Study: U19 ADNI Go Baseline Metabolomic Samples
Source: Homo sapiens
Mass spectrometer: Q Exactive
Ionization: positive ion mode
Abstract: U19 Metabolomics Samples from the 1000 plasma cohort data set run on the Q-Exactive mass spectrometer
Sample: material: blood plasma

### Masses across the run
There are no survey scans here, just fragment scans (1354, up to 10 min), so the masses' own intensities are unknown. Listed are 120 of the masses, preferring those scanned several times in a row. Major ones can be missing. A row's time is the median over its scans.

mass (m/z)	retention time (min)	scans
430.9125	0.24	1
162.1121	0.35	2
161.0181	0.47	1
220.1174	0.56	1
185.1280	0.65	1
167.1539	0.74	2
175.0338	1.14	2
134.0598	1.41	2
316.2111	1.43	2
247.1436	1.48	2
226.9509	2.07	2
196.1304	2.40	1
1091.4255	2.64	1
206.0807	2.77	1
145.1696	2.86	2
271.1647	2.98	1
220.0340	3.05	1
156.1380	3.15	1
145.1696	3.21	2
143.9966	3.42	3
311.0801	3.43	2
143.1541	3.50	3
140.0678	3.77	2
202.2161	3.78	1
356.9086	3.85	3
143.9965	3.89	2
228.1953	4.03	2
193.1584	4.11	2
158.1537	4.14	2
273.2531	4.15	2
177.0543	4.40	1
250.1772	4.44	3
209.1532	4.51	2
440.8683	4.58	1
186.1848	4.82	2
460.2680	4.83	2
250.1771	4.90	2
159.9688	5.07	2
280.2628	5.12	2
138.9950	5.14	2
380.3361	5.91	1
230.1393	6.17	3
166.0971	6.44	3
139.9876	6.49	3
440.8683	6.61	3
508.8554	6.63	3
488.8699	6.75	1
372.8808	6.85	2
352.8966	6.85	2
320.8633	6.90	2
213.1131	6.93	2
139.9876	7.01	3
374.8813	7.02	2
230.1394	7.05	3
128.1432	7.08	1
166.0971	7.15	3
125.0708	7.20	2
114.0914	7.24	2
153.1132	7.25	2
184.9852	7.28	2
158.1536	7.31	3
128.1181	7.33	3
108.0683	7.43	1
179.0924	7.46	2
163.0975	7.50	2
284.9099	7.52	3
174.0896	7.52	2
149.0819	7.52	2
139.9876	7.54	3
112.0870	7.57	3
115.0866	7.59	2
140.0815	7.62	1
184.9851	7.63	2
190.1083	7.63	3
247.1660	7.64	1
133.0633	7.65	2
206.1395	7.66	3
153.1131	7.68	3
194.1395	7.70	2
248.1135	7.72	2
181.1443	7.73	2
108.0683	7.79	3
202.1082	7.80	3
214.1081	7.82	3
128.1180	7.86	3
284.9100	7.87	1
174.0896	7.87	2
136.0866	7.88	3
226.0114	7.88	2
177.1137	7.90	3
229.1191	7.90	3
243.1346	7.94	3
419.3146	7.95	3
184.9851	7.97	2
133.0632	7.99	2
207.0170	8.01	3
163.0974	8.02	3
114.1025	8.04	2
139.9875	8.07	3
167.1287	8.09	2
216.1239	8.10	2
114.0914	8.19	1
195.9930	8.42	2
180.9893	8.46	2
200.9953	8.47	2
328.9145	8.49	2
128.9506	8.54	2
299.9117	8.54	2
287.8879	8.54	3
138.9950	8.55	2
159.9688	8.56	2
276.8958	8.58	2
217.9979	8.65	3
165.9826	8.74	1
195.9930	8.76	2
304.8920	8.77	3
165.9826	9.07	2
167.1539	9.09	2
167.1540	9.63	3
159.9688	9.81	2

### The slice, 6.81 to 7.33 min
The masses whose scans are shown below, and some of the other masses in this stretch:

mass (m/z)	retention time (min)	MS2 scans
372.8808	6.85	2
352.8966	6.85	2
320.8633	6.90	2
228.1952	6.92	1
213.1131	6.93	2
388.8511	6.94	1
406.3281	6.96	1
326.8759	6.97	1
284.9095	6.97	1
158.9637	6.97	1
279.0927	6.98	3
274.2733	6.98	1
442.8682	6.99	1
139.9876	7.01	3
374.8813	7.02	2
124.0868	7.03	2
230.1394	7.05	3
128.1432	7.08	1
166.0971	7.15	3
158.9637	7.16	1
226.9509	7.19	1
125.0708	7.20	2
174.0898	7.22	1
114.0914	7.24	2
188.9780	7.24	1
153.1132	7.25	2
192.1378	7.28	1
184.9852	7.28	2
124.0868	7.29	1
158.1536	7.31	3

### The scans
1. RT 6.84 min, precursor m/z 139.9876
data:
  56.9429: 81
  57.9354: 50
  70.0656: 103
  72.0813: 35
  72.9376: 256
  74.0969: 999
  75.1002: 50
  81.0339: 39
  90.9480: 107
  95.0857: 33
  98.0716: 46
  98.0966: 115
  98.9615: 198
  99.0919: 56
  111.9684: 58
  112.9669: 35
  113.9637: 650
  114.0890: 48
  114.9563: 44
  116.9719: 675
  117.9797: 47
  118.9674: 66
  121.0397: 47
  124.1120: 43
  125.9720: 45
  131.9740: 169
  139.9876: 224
Reads as inorganic or metal-containing ion. A better scan would help confirm this.

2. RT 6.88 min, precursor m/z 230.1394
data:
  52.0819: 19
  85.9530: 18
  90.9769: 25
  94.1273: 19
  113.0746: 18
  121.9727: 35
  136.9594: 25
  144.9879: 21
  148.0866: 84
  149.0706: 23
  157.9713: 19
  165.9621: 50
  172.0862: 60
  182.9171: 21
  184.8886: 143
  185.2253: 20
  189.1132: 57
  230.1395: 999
Composition C12H16N5+; not identified further. A better scan would help confirm this.

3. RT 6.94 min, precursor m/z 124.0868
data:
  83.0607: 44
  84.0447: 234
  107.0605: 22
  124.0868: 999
Ion C6H10N3+, likely [M+H]+ of C6H9N3; structure open.

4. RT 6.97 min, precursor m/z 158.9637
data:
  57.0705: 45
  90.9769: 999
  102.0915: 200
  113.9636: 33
Reads as salt cluster ion.

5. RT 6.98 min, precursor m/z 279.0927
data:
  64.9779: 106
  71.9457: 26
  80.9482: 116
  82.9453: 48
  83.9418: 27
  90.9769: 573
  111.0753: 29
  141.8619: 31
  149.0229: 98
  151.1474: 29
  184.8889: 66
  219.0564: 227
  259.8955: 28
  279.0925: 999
Best ion formula, uncertain: C18H16OP+. A better scan would help confirm this. Much of the strong signal is not assigned to this ion.

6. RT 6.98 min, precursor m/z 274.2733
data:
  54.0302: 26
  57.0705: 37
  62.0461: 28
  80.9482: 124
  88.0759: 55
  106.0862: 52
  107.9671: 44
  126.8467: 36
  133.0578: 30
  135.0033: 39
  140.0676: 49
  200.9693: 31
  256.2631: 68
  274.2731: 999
Composition C16H36NO2+; not identified further.

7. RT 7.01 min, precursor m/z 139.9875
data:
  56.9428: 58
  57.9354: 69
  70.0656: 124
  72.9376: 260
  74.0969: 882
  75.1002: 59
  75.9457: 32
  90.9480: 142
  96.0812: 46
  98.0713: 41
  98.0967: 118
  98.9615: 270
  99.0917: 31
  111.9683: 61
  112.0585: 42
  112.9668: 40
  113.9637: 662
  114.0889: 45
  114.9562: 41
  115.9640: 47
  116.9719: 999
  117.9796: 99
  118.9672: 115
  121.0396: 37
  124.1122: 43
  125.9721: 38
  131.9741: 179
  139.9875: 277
Reads as inorganic or metal-containing ion.

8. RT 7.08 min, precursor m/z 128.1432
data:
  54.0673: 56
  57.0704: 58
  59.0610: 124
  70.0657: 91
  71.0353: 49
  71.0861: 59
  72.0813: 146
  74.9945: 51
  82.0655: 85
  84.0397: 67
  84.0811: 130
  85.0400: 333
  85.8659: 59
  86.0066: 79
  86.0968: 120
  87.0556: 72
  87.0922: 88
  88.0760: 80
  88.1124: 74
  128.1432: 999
Best ion formula, uncertain: C8H18N+.

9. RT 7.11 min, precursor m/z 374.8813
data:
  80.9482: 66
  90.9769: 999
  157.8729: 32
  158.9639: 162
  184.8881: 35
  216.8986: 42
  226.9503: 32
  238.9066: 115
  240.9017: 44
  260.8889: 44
Reads as inorganic or metal-containing ion.

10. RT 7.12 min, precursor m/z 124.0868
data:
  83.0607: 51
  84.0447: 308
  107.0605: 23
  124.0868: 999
Best ion formula, uncertain: C6H10N3+.

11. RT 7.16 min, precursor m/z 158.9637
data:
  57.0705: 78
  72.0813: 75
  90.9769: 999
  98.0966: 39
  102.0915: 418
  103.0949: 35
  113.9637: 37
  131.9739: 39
Reads as salt cluster ion.

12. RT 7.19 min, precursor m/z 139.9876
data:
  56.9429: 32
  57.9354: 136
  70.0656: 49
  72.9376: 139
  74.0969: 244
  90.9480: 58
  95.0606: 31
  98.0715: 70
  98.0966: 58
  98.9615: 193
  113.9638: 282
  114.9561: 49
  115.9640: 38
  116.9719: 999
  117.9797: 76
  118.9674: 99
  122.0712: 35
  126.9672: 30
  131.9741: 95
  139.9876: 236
Reads as inorganic or metal-containing ion.

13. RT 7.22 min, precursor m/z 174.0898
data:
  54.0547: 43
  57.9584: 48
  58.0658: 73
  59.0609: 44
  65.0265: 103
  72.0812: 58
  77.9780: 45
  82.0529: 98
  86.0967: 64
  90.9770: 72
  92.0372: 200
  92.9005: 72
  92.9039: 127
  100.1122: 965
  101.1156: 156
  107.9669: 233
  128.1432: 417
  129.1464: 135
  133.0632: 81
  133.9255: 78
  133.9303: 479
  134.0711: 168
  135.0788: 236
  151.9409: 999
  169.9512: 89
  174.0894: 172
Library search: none. Formula: undetermined. Low-mass fragments fit 134.0711 C7H8N3+, 86.0967 C5H12N+.

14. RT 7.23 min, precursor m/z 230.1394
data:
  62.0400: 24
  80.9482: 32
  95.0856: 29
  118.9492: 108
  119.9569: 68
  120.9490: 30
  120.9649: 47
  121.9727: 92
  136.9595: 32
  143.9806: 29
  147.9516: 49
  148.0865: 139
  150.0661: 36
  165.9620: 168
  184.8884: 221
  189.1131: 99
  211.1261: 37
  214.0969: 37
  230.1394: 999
Best ion formula, uncertain: C12H16N5+. This spectrum alone may not be enough to confirm it.

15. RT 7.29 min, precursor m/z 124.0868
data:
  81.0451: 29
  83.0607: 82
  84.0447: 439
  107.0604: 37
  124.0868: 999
Ion C6H10N3+, likely [M+H]+ of C6H9N3; structure open.

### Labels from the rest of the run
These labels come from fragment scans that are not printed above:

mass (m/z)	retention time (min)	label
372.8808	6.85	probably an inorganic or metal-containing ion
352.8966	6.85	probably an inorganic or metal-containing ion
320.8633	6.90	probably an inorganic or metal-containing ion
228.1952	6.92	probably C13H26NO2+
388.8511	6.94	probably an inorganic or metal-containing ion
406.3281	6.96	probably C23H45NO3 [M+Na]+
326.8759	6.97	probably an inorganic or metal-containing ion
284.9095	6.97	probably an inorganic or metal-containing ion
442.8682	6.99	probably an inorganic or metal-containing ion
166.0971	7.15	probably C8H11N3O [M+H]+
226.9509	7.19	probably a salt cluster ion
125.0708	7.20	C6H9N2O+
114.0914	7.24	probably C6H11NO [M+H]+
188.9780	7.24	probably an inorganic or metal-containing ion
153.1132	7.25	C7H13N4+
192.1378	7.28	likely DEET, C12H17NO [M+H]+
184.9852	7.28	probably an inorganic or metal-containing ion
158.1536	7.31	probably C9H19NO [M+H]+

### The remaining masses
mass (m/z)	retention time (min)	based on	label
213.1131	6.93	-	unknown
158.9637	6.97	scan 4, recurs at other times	probably a salt cluster ion (perhaps background, or a peak's tail)
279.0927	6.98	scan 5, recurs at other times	tentatively C18H16OP+ (the spectrum may be mixed) (perhaps background, or a peak's tail)
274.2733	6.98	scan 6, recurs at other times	probably C16H36NO2+ (perhaps background, or a peak's tail)
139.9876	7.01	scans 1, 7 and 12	probably an inorganic or metal-containing ion
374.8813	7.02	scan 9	probably an inorganic or metal-containing ion
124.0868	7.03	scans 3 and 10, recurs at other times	probably C6H9N3 [M+H]+ (perhaps background, or a peak's tail)
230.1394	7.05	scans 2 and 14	probably C12H16N5+
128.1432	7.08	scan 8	tentatively C8H18N+
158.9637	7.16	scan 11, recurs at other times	probably a salt cluster ion (perhaps background, or a peak's tail)
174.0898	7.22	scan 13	unknown
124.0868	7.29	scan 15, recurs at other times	probably C6H9N3 [M+H]+ (perhaps background, or a peak's tail)